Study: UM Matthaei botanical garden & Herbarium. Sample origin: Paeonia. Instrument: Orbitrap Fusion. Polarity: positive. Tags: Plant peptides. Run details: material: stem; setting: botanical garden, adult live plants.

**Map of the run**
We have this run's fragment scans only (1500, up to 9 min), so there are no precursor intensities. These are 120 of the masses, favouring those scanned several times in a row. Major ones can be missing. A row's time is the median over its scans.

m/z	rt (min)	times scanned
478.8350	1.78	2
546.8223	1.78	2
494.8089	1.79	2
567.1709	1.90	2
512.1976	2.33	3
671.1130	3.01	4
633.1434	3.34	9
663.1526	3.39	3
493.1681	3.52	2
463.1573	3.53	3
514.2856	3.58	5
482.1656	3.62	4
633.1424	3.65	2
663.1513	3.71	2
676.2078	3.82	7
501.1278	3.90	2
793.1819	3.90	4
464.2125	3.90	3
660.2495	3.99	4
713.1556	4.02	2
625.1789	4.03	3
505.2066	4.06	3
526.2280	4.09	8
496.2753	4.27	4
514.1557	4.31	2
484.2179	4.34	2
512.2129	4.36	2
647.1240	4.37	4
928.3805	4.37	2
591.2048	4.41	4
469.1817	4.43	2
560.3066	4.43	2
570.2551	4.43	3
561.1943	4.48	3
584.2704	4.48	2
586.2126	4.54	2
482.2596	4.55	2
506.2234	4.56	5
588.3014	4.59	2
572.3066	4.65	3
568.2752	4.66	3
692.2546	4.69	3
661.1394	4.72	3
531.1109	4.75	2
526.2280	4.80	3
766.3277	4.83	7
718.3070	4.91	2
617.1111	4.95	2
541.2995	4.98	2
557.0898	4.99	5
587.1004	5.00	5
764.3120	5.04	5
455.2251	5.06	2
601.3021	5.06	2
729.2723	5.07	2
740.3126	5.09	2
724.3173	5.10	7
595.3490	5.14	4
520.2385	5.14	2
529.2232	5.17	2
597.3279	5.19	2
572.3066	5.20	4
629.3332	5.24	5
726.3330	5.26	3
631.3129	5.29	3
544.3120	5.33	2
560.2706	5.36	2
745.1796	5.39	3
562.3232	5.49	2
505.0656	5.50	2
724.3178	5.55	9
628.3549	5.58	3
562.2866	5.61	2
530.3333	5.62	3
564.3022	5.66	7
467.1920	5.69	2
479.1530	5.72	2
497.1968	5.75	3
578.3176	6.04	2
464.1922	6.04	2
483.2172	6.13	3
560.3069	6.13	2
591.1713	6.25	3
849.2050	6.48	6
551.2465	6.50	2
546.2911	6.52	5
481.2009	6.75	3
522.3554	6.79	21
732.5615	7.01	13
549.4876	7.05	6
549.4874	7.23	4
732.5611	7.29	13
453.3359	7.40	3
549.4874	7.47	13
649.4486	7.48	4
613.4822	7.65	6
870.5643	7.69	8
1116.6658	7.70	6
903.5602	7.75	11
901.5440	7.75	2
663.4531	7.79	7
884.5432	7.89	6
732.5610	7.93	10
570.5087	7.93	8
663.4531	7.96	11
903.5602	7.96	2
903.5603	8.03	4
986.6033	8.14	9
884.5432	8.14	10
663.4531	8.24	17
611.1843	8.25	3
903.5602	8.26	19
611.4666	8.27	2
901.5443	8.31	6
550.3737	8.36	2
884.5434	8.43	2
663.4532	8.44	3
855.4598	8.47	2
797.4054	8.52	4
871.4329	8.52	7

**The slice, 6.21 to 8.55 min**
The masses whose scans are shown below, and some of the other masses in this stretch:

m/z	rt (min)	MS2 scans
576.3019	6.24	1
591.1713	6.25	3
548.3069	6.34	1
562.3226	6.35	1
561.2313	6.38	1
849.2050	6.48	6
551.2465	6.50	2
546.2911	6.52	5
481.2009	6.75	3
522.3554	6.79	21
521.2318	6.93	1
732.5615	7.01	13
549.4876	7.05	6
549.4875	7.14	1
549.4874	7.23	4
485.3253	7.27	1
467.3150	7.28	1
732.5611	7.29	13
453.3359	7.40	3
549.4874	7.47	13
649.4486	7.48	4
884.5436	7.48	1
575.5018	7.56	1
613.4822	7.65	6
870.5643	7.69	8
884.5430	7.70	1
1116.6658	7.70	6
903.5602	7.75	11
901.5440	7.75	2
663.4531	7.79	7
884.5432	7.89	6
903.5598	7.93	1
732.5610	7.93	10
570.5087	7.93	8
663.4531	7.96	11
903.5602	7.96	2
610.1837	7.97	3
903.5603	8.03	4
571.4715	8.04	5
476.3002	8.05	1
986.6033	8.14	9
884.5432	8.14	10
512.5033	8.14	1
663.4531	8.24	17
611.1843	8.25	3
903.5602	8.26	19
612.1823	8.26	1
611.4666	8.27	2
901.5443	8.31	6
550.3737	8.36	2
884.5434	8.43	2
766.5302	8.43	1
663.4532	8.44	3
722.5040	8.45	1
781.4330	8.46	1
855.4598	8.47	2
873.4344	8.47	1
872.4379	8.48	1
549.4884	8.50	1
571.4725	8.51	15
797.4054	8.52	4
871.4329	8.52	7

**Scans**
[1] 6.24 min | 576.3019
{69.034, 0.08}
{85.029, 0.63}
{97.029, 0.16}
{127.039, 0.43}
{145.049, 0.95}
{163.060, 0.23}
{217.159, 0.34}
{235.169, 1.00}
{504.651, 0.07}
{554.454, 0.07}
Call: Ion C27H46NO12+, likely [M+NH4]+ of C27H42O12; structure open. Class: Prenol lipids.
Annotated peaks:
- 69.034 C4H5O+
- 85.029 C4H5O2+
- 97.029 C5H5O2+
- 127.039 C6H7O3+
- 145.049 C6H9O4+
- 163.060 C6H11O5+
- 217.159 C15H21O+
- 235.169 C15H23O2+

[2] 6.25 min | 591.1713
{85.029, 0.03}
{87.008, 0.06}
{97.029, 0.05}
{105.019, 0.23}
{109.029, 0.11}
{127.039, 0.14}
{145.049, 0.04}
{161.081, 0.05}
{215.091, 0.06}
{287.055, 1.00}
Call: Ion formula C28H31O14+; adduct and structure open. Class: Flavonoids.
Annotated peaks:
- 87.008 C3H3O3+
- 97.029 C5H5O2+
- 105.019 C3H5O4+
- 109.029 C6H5O2+
- 127.039 C6H7O3+
- 145.049 C6H9O4+
- 161.081 C7H13O4+
- 215.091 C10H15O5+
- 287.055 C15H11O6+

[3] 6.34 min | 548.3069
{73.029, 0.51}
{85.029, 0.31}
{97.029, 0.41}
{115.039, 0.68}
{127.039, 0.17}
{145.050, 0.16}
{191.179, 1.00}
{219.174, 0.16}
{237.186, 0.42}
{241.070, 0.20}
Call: Best ion formula, uncertain: C26H46NO11+.
Annotated peaks:
- 73.029 C3H5O2+
- 85.029 C4H5O2+
- 97.029 C5H5O2+
- 115.039 C5H7O3+
- 127.039 C6H7O3+
- 145.050 C6H9O4+
- 191.179 C14H23+
- 219.174 C15H23O+
- 237.186 C15H25O2+
- 241.070 C11H13O6+

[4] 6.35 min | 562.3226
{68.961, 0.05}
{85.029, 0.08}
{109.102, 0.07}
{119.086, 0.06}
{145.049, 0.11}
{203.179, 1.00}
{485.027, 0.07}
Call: Ion C27H48NO11+, likely [M+NH4]+ of C27H44O11; structure open.
Annotated peaks:
- 85.029 C4H5O2+
- 109.102 C8H13+
- 119.086 C9H11+
- 145.049 C6H9O4+
- 203.179 C15H23+

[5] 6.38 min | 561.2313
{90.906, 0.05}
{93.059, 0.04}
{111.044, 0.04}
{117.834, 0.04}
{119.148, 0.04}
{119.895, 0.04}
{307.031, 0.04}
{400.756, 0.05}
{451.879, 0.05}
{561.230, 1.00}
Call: Best ion formula, uncertain: C27H38NaO11+. A better scan would help confirm this.

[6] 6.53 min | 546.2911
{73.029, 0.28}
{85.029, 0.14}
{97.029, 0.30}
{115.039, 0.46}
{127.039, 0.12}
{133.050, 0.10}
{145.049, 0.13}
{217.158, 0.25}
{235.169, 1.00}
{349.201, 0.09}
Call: Ion C26H44NO11+, likely [M+NH4]+ of C26H40O11; structure open. Class: Prenol lipids.
Annotated peaks:
- 73.029 C3H5O2+
- 85.029 C4H5O2+
- 97.029 C5H5O2+
- 115.039 C5H7O3+
- 127.039 C6H7O3+
- 133.050 C5H9O4+
- 145.049 C6H9O4+
- 217.158 C15H21O+
- 235.169 C15H23O2+
- 349.201 C20H29O5+

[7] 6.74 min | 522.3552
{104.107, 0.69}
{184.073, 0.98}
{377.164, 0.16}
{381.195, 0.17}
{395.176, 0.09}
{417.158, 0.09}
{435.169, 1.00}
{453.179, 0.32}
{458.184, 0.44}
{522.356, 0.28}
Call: [M+H]+ of LPC 18:1, C26H52NO7P (rule-based lipid annotation). The chain is known only by its carbons and double bonds.
Annotated peaks:
- 104.107 C5H14NO+
- 184.073 C5H15NO4P+
- 522.356 precursor

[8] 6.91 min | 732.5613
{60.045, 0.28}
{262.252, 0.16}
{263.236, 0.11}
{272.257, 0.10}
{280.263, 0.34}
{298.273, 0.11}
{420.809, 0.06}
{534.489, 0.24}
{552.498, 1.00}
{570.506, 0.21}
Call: Ion C40H78NO10+, likely [M+H]+ of C40H77NO10; structure open. Class: Sphingolipids.
Annotated peaks:
- 60.045 C2H6NO+
- 262.252 C18H32N+
- 263.236 C18H31O+
- 272.257 C16H34NO2+
- 280.263 C18H34NO+
- 298.273 C18H36NO2+
- 534.489 C34H64NO3+
- 552.498 C34H66NO4+

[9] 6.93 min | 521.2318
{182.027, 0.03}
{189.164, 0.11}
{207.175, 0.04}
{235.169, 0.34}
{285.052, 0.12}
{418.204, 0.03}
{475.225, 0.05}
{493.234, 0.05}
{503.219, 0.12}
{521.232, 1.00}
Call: Mass differences fit CH2O2 to 475.225. Formula candidates: C26H37N2O7S+ 0.63; C24H38N2NaO7S+ 0.16. If right, neutral C26H36N2O7S, [M+H]+. Assuming C26H37N2O7S+: assigned ions: 503.219 C26H35N2O6S+, 475.225 C25H35N2O5S+, 285.052 C14H9N2O5+, 235.169 C15H23O2+, 207.175 C14H23O+, 189.164 C14H21+, 182.027 C8H8NO2S+.

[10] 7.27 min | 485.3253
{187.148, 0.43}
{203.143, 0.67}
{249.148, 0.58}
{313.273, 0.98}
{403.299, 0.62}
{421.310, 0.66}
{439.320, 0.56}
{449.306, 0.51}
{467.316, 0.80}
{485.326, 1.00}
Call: Ion formula C30H45O5+; adduct and structure open.
Annotated peaks:
- 187.148 C14H19+
- 203.143 C14H19O+
- 249.148 C15H21O3+
- 313.273 C19H37O3+
- 403.299 C29H39O+
- 421.310 C29H41O2+ (loss of CH2O2 + H2O)
- 439.320 C29H43O3+ (loss of CH2O2)
- 449.306 C30H41O3+ (loss of 2 H2O)
- 467.316 C30H43O4+ (loss of H2O)
- 485.326 precursor

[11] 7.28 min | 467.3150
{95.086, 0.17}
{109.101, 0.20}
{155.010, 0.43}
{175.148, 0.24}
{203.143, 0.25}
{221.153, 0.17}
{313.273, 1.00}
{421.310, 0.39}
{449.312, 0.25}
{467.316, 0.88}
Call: Best ion formula, uncertain: C30H43O4+.
Annotated peaks:
- 95.086 C7H11+
- 109.101 C8H13+
- 175.148 C13H19+
- 203.143 C14H19O+
- 221.153 C14H21O2+
- 313.273 C19H37O3+
- 421.310 C29H41O2+ (loss of CH2O2)
- 467.316 precursor

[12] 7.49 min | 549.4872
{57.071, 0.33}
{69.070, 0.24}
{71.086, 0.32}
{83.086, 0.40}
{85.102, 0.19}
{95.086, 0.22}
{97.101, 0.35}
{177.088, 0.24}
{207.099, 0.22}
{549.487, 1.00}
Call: Ion formula C35H65O4+; adduct and structure open.
Annotated peaks:
- 57.071 C4H9+
- 69.070 C5H9+
- 71.086 C5H11+
- 83.086 C6H11+
- 85.102 C6H13+
- 95.086 C7H11+
- 97.101 C7H13+
- 549.487 precursor

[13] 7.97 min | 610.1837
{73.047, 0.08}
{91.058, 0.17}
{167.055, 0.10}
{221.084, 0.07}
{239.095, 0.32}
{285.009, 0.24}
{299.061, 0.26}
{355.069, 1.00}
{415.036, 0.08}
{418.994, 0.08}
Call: Likely siloxane background ion.

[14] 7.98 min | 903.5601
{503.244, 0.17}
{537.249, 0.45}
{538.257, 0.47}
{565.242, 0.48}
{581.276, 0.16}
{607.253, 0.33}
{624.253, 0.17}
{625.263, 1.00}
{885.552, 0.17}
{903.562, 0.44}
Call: [M+H]+ of C55H74N4O7; a weak lead is C=Cc1c(C)c2cc3nc(c4c5nc(cc6[nH]c(cc1[nH]2)c(C)c6CC)C(C)=C5C(=O)OC4(O)C(=O)OC)C(CCC(=O)OCC=C(C)CCCC(C)CCCC(C)CCCC(C)C)C3C or something close to it. Class: Tetrapyrroles and derivatives.
Annotated peaks:
- 537.249 C32H33N4O4+
- 565.242 C33H33N4O5+
- 581.276 C34H37N4O5+
- 607.253 C35H35N4O6+
- 625.263 C35H37N4O7+
- 885.552 C55H73N4O6+ (loss of H2O)
- 903.562 precursor

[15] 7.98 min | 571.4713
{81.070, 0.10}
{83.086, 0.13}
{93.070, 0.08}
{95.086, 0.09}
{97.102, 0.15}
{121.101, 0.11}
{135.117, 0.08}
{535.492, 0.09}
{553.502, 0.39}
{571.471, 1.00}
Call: Best ion formula, uncertain: C37H63O4+. Another ion of the same compound would help confirm this.
Annotated peaks:
- 81.070 C6H9+
- 83.086 C6H11+
- 93.070 C7H9+
- 95.086 C7H11+
- 97.102 C7H13+
- 121.101 C9H13+
- 135.117 C10H15+
- 571.471 precursor

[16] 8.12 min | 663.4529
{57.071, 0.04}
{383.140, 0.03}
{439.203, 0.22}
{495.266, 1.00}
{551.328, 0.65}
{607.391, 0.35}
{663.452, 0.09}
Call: Tris(2,4-di-tert-butylphenyl)phosphate, C42H63O4P, [M+H]+, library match (level 2). SMILES c1(OP(=O)(Oc2ccc(C(C)(C)C)cc2C(C)(C)C)Oc2ccc(C(C)(C)C)cc2C(C)(C)C)ccc(C(C)(C)C)cc1C(C)(C)C. Belongs to Organic acids and derivatives / Organic phosphoric acids and derivatives.
Annotated peaks:
- 383.140 C22H24O4P+
- 439.203 C26H32O4P+
- 495.266 C30H40O4P+
- 551.328 C34H48O4P+
- 607.391 C38H56O4P+ (loss of C4H8)
- 663.452 precursor

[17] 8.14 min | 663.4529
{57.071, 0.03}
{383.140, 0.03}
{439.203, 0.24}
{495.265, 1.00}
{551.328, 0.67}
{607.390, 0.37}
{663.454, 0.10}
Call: Putatively Tris(2,4-di-tert-butylphenyl)phosphate (C42H63O4P, [M+H]+): CC(C)(C)c1ccc(OP(=O)(Oc2ccc(C(C)(C)C)cc2C(C)(C)C)Oc2ccc(C(C)(C)C)cc2C(C)(C)C)c(C(C)(C)C)c1. Compound class: Organic phosphoric acids and derivatives.
Annotated peaks:
- 383.140 C22H24O4P+
- 439.203 C26H32O4P+
- 495.265 C30H40O4P+
- 551.328 C34H48O4P+
- 607.390 C38H56O4P+ (loss of C4H8)
- 663.454 precursor

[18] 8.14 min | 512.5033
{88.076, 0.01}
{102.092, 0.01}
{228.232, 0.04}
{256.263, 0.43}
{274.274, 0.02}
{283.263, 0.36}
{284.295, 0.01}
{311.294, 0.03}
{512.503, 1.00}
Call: Ion formula C32H66NO3+; adduct and structure open.
Annotated peaks:
- 228.232 C14H30NO+
- 256.263 C16H34NO+
- 274.274 C16H36NO2+
- 283.263 C18H35O2+
- 311.294 C20H39O2+
- 512.503 precursor

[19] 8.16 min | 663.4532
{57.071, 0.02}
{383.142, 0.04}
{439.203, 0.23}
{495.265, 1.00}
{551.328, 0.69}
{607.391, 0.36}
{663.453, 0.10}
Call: [M+H]+, C42H63O4P, CC(C)(C)c1ccc(OP(=O)(Oc2ccc(C(C)(C)C)cc2C(C)(C)C)Oc2ccc(C(C)(C)C)cc2C(C)(C)C)c(C(C)(C)C)c1, Tris(2,4-di-tert-butylphenyl)phosphate [level 2].
Annotated peaks:
- 383.142 C22H24O4P+
- 439.203 C26H32O4P+
- 495.265 C30H40O4P+
- 551.328 C34H48O4P+
- 607.391 C38H56O4P+ (loss of C4H8)
- 663.453 precursor

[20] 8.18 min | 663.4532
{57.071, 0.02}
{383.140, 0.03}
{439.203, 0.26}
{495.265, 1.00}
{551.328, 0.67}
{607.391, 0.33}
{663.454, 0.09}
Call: Putatively Tris(2,4-di-tert-butylphenyl)phosphate (C42H63O4P, [M+H]+): CC(C)(C)c1ccc(OP(=O)(Oc2ccc(C(C)(C)C)cc2C(C)(C)C)Oc2ccc(C(C)(C)C)cc2C(C)(C)C)c(C(C)(C)C)c1.
Annotated peaks:
- 383.140 C22H24O4P+
- 439.203 C26H32O4P+
- 495.265 C30H40O4P+
- 551.328 C34H48O4P+
- 607.391 C38H56O4P+ (loss of C4H8)
- 663.454 precursor

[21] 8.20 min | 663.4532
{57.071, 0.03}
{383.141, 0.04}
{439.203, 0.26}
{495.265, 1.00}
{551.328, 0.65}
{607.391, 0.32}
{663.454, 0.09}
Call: Level 2: Tris(2,4-di-tert-butylphenyl)phosphate | C42H63O4P | [M+H]+ | CC(C)(C)c1ccc(OP(=O)(Oc2ccc(C(C)(C)C)cc2C(C)(C)C)Oc2ccc(C(C)(C)C)cc2C(C)(C)C)c(C(C)(C)C)c1 A positional isomer or stereoisomer could give the same spectrum. Class: Organic phosphoric acids and derivatives.
Annotated peaks:
- 383.141 C22H24O4P+
- 439.203 C26H32O4P+
- 495.265 C30H40O4P+
- 551.328 C34H48O4P+
- 607.391 C38H56O4P+ (loss of C4H8)
- 663.454 precursor

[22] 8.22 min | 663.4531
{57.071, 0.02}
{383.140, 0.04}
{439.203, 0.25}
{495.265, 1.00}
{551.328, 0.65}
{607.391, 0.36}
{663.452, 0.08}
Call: Putatively Tris(2,4-di-tert-butylphenyl)phosphate (C42H63O4P, [M+H]+): CC(C)(C)c1ccc(OP(=O)(Oc2ccc(C(C)(C)C)cc2C(C)(C)C)Oc2ccc(C(C)(C)C)cc2C(C)(C)C)c(C(C)(C)C)c1 Isomers are not excluded.
Annotated peaks:
- 383.140 C22H24O4P+
- 439.203 C26H32O4P+
- 495.265 C30H40O4P+
- 551.328 C34H48O4P+
- 607.391 C38H56O4P+ (loss of C4H8)
- 663.452 precursor

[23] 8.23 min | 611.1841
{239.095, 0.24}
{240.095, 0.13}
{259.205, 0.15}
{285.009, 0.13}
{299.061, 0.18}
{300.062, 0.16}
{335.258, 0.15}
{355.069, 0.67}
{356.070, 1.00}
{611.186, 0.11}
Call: No confident match or formula.

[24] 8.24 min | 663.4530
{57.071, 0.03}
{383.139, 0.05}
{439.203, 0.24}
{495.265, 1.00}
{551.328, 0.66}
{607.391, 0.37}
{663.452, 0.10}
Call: C42H63O4P, seen as [M+H]+. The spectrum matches Tris(2,4-di-tert-butylphenyl)phosphate, c1(OP(=O)(Oc2ccc(C(C)(C)C)cc2C(C)(C)C)Oc2ccc(C(C)(C)C)cc2C(C)(C)C)ccc(C(C)(C)C)cc1C(C)(C)C (MSI level 2). Isomers are not excluded. (Organic phosphoric acids and derivatives).
Annotated peaks:
- 439.203 C26H32O4P+
- 495.265 C30H40O4P+
- 551.328 C34H48O4P+
- 607.391 C38H56O4P+ (loss of C4H8)
- 663.452 precursor

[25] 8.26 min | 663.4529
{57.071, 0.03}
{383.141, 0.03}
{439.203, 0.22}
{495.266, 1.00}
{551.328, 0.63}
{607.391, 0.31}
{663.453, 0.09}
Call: [M+H]+, C42H63O4P, CC(C)(C)c1ccc(OP(=O)(Oc2ccc(C(C)(C)C)cc2C(C)(C)C)Oc2ccc(C(C)(C)C)cc2C(C)(C)C)c(C(C)(C)C)c1, Tris(2,4-di-tert-butylphenyl)phosphate [level 2].
Annotated peaks:
- 383.141 C22H24O4P+
- 439.203 C26H32O4P+
- 495.266 C30H40O4P+
- 551.328 C34H48O4P+
- 607.391 C38H56O4P+ (loss of C4H8)
- 663.453 precursor

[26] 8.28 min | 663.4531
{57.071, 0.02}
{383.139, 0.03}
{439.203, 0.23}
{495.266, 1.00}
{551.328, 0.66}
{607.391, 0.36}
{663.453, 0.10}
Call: Level 2: Tris(2,4-di-tert-butylphenyl)phosphate | C42H63O4P | [M+H]+ | CC(C)(C)c1ccc(OP(=O)(Oc2ccc(C(C)(C)C)cc2C(C)(C)C)Oc2ccc(C(C)(C)C)cc2C(C)(C)C)c(C(C)(C)C)c1.
Annotated peaks:
- 383.139 C22H24O4P+
- 439.203 C26H32O4P+
- 495.266 C30H40O4P+
- 551.328 C34H48O4P+
- 607.391 C38H56O4P+ (loss of C4H8)
- 663.453 precursor

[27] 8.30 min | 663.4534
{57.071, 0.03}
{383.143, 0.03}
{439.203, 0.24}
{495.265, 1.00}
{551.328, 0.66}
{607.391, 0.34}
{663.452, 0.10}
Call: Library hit: Tris(2,4-di-tert-butylphenyl)phosphate; C42H63O4P; [M+H]+; CC(C)(C)c1ccc(OP(=O)(Oc2ccc(C(C)(C)C)cc2C(C)(C)C)Oc2ccc(C(C)(C)C)cc2C(C)(C)C)c(C(C)(C)C)c1. Isomers are not excluded. Compound class: Organic acids and derivatives / Organic phosphoric acids and derivatives.
Annotated peaks:
- 383.143 C22H24O4P+
- 439.203 C26H32O4P+
- 495.265 C30H40O4P+
- 551.328 C34H48O4P+
- 607.391 C38H56O4P+ (loss of C4H8)
- 663.452 precursor

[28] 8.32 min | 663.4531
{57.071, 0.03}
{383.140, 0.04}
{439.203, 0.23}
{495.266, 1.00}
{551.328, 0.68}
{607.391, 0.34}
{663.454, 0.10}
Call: [M+H]+ of Tris(2,4-di-tert-butylphenyl)phosphate (C42H63O4P); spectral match. CC(C)(C)c1ccc(OP(=O)(Oc2ccc(C(C)(C)C)cc2C(C)(C)C)Oc2ccc(C(C)(C)C)cc2C(C)(C)C)c(C(C)(C)C)c1. (Organic phosphoric acids and derivatives).
Annotated peaks:
- 383.140 C22H24O4P+
- 439.203 C26H32O4P+
- 495.266 C30H40O4P+
- 551.328 C34H48O4P+
- 607.391 C38H56O4P+ (loss of C4H8)
- 663.454 precursor

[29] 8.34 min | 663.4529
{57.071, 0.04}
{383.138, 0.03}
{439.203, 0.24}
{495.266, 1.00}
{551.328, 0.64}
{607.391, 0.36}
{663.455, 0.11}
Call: C42H63O4P, seen as [M+H]+. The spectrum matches Tris(2,4-di-tert-butylphenyl)phosphate, c1(OP(=O)(Oc2ccc(C(C)(C)C)cc2C(C)(C)C)Oc2ccc(C(C)(C)C)cc2C(C)(C)C)ccc(C(C)(C)C)cc1C(C)(C)C (MSI level 2). (Organic phosphoric acids and derivatives).
Annotated peaks:
- 439.203 C26H32O4P+
- 495.266 C30H40O4P+
- 551.328 C34H48O4P+
- 607.391 C38H56O4P+ (loss of C4H8)
- 663.455 precursor

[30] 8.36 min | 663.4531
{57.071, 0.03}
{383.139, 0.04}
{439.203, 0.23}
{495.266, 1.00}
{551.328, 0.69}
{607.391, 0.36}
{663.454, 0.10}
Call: Putatively Tris(2,4-di-tert-butylphenyl)phosphate (C42H63O4P, [M+H]+): CC(C)(C)c1ccc(OP(=O)(Oc2ccc(C(C)(C)C)cc2C(C)(C)C)Oc2ccc(C(C)(C)C)cc2C(C)(C)C)c(C(C)(C)C)c1 Isomers are not excluded.
Annotated peaks:
- 383.139 C22H24O4P+
- 439.203 C26H32O4P+
- 495.266 C30H40O4P+
- 551.328 C34H48O4P+
- 607.391 C38H56O4P+ (loss of C4H8)
- 663.454 precursor

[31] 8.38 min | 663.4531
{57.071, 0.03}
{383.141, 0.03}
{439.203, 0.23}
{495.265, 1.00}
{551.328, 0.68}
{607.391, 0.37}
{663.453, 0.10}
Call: Level 2: Tris(2,4-di-tert-butylphenyl)phosphate | C42H63O4P | [M+H]+ | CC(C)(C)c1ccc(OP(=O)(Oc2ccc(C(C)(C)C)cc2C(C)(C)C)Oc2ccc(C(C)(C)C)cc2C(C)(C)C)c(C(C)(C)C)c1 Stereochemistry is not determined.
Annotated peaks:
- 383.141 C22H24O4P+
- 439.203 C26H32O4P+
- 495.265 C30H40O4P+
- 551.328 C34H48O4P+
- 607.391 C38H56O4P+ (loss of C4H8)
- 663.453 precursor

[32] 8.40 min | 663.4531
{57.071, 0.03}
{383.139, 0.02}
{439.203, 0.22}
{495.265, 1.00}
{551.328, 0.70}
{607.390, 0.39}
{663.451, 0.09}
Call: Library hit: Tris(2,4-di-tert-butylphenyl)phosphate; C42H63O4P; [M+H]+; CC(C)(C)c1ccc(OP(=O)(Oc2ccc(C(C)(C)C)cc2C(C)(C)C)Oc2ccc(C(C)(C)C)cc2C(C)(C)C)c(C(C)(C)C)c1. Stereochemistry is not determined.
Annotated peaks:
- 383.139 C22H24O4P+
- 439.203 C26H32O4P+
- 495.265 C30H40O4P+
- 551.328 C34H48O4P+
- 607.390 C38H56O4P+ (loss of C4H8)
- 663.451 precursor

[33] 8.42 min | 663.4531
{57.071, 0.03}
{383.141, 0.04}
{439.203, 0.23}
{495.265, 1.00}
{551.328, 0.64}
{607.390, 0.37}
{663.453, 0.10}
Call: [M+H]+ of Tris(2,4-di-tert-butylphenyl)phosphate (C42H63O4P); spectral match. CC(C)(C)c1ccc(OP(=O)(Oc2ccc(C(C)(C)C)cc2C(C)(C)C)Oc2ccc(C(C)(C)C)cc2C(C)(C)C)c(C(C)(C)C)c1. Belongs to Organic phosphoric acids and derivatives.
Annotated peaks:
- 383.141 C22H24O4P+
- 439.203 C26H32O4P+
- 495.265 C30H40O4P+
- 551.328 C34H48O4P+
- 607.390 C38H56O4P+ (loss of C4H8)
- 663.453 precursor

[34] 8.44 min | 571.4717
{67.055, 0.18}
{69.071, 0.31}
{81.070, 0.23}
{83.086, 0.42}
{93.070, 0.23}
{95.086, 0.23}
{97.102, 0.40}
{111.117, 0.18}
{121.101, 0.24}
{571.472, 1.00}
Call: Ion formula C37H63O4+; adduct and structure open. Class: Glycerolipids.
Annotated peaks:
- 67.055 C5H7+
- 69.071 C5H9+
- 81.070 C6H9+
- 83.086 C6H11+
- 93.070 C7H9+
- 95.086 C7H11+
- 97.102 C7H13+
- 111.117 C8H15+
- 121.101 C9H13+
- 571.472 precursor

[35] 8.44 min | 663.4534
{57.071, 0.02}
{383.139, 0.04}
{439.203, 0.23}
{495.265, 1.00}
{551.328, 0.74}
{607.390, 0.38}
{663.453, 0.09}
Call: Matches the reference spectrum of Tris(2,4-di-tert-butylphenyl)phosphate. Formula C42H63O4P, ion [M+H]+, structure CC(C)(C)c1ccc(OP(=O)(Oc2ccc(C(C)(C)C)cc2C(C)(C)C)Oc2ccc(C(C)(C)C)cc2C(C)(C)C)c(C(C)(C)C)c1. No standard was run, so an isomer is possible. Belongs to Organic acids and derivatives > Organic phosphoric acids and derivatives.
Annotated peaks:
- 383.139 C22H24O4P+
- 439.203 C26H32O4P+
- 495.265 C30H40O4P+
- 551.328 C34H48O4P+
- 607.390 C38H56O4P+ (loss of C4H8)
- 663.453 precursor

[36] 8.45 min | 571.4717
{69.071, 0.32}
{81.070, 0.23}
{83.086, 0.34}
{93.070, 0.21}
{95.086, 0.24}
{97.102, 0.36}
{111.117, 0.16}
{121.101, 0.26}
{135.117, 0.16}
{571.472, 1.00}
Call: Ion formula C37H63O4+; adduct and structure open. Class: Glycerolipids.
Annotated peaks:
- 69.071 C5H9+
- 81.070 C6H9+
- 83.086 C6H11+
- 93.070 C7H9+
- 95.086 C7H11+
- 97.102 C7H13+
- 111.117 C8H15+
- 121.101 C9H13+
- 135.117 C10H15+
- 571.472 precursor

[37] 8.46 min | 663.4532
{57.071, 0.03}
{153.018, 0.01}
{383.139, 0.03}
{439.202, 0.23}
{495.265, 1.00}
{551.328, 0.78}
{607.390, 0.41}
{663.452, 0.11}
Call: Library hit: Tris(2,4-di-tert-butylphenyl)phosphate; C42H63O4P; [M+H]+; CC(C)(C)c1ccc(OP(=O)(Oc2ccc(C(C)(C)C)cc2C(C)(C)C)Oc2ccc(C(C)(C)C)cc2C(C)(C)C)c(C(C)(C)C)c1.
Annotated peaks:
- 383.139 C22H24O4P+
- 439.202 C26H32O4P+
- 495.265 C30H40O4P+
- 551.328 C34H48O4P+
- 607.390 C38H56O4P+ (loss of C4H8)
- 663.452 precursor

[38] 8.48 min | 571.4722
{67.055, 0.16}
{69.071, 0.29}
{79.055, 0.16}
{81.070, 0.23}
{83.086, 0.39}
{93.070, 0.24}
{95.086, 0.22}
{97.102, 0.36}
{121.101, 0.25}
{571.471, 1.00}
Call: Ion formula C37H63O4+; adduct and structure open. Class: Glycerolipids.
Annotated peaks:
- 67.055 C5H7+
- 69.071 C5H9+
- 79.055 C6H7+
- 81.070 C6H9+
- 83.086 C6H11+
- 93.070 C7H9+
- 95.086 C7H11+
- 97.102 C7H13+
- 121.101 C9H13+
- 571.471 precursor

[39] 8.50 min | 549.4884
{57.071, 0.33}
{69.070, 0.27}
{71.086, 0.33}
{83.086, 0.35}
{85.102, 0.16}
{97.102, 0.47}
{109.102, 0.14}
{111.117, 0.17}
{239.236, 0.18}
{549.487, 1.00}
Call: Ion formula C35H65O4+; adduct and structure open.
Annotated peaks:
- 57.071 C4H9+
- 69.070 C5H9+
- 71.086 C5H11+
- 83.086 C6H11+
- 85.102 C6H13+
- 97.102 C7H13+
- 109.102 C8H13+
- 111.117 C8H15+
- 239.236 C16H31O+
- 549.487 precursor

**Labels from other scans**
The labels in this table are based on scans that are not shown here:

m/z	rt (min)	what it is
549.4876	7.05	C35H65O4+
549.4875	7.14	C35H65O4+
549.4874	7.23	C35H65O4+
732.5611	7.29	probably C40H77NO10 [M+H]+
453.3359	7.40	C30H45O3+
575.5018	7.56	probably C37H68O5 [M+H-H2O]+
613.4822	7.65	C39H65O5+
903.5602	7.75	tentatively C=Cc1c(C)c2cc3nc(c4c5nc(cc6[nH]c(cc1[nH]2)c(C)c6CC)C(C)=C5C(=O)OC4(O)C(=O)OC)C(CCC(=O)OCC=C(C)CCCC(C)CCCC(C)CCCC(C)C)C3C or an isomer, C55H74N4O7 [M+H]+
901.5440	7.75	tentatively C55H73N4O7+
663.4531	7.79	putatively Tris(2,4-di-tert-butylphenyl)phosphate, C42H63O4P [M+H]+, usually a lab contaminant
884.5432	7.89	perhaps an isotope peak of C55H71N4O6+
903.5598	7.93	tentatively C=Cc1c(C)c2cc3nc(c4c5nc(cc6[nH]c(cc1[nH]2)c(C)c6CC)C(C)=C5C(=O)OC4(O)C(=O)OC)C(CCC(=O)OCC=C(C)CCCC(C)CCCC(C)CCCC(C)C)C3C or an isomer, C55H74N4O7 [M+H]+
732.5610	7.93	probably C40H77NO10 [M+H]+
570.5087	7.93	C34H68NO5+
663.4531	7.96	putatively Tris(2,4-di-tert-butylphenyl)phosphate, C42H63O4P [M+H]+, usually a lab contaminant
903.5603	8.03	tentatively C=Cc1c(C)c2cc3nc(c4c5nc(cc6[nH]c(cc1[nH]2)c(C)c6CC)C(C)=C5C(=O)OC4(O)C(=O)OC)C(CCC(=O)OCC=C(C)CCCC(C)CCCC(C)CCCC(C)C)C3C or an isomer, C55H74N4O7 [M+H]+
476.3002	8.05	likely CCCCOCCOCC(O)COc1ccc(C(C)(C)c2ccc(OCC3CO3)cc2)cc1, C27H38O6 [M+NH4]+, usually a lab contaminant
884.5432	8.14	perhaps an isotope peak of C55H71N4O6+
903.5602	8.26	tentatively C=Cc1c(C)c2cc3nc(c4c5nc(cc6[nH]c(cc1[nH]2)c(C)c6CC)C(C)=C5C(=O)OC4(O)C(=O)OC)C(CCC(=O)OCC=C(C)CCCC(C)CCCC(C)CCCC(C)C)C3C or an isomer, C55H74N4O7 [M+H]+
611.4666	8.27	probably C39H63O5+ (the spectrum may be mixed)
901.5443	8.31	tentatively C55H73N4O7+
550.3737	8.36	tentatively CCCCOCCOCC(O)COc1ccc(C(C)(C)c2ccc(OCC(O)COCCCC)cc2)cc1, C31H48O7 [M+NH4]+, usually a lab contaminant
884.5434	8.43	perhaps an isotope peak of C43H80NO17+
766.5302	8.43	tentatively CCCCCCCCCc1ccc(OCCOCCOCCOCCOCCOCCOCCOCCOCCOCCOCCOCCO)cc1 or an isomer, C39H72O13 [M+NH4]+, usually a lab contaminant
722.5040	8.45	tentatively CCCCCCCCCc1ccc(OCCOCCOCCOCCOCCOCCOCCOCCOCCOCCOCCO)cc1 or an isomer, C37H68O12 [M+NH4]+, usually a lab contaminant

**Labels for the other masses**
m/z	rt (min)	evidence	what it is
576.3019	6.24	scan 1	probably C27H42O12 [M+NH4]+
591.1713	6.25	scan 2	C28H31O14+
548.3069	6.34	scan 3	tentatively C26H46NO11+
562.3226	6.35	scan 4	probably C27H44O11 [M+NH4]+
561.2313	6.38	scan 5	tentatively C27H38NaO11+
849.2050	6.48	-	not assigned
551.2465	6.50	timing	probably [M+Na]+ of the molecule that gives 546.2911 (C26H40O11)
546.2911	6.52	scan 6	probably C26H40O11 [M+NH4]+
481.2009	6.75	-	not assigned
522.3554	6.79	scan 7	LPC 18:1, C26H52NO7P [M+H]+
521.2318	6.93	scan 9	not assigned
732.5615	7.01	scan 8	probably C40H77NO10 [M+H]+
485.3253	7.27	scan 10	C30H45O5+
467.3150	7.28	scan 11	tentatively C30H43O4+
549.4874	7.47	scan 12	C35H65O4+
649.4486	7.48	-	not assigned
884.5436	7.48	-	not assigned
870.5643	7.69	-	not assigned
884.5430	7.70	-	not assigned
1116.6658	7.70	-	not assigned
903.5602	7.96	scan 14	tentatively C=Cc1c(C)c2cc3nc(c4c5nc(cc6[nH]c(cc1[nH]2)c(C)c6CC)C(C)=C5C(=O)OC4(O)C(=O)OC)C(CCC(=O)OCC=C(C)CCCC(C)CCCC(C)CCCC(C)C)C3C or an isomer, C55H74N4O7 [M+H]+
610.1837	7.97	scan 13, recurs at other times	probably a siloxane background ion (perhaps background, or a peak's tail)
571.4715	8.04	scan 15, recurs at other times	tentatively C37H63O4+ (perhaps background, or a peak's tail)
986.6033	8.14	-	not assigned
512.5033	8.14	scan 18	C32H66NO3+
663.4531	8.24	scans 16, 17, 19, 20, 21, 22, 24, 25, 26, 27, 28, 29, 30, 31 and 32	putatively Tris(2,4-di-tert-butylphenyl)phosphate, C42H63O4P [M+H]+, usually a lab contaminant
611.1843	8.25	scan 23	not assigned
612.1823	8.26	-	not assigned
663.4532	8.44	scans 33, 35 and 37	putatively Tris(2,4-di-tert-butylphenyl)phosphate, C42H63O4P [M+H]+, usually a lab contaminant
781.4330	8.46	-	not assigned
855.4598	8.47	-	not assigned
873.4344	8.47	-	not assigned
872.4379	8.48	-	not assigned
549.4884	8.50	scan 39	C35H65O4+
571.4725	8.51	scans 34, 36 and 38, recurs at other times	C37H63O4+ (perhaps background, or a peak's tail)
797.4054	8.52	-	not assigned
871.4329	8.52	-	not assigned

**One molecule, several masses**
- At 6.52 min, 2 masses probably come from one molecule, C26H40O11: 546.2911 [M+NH4]+ and 551.2465 [M+Na]+.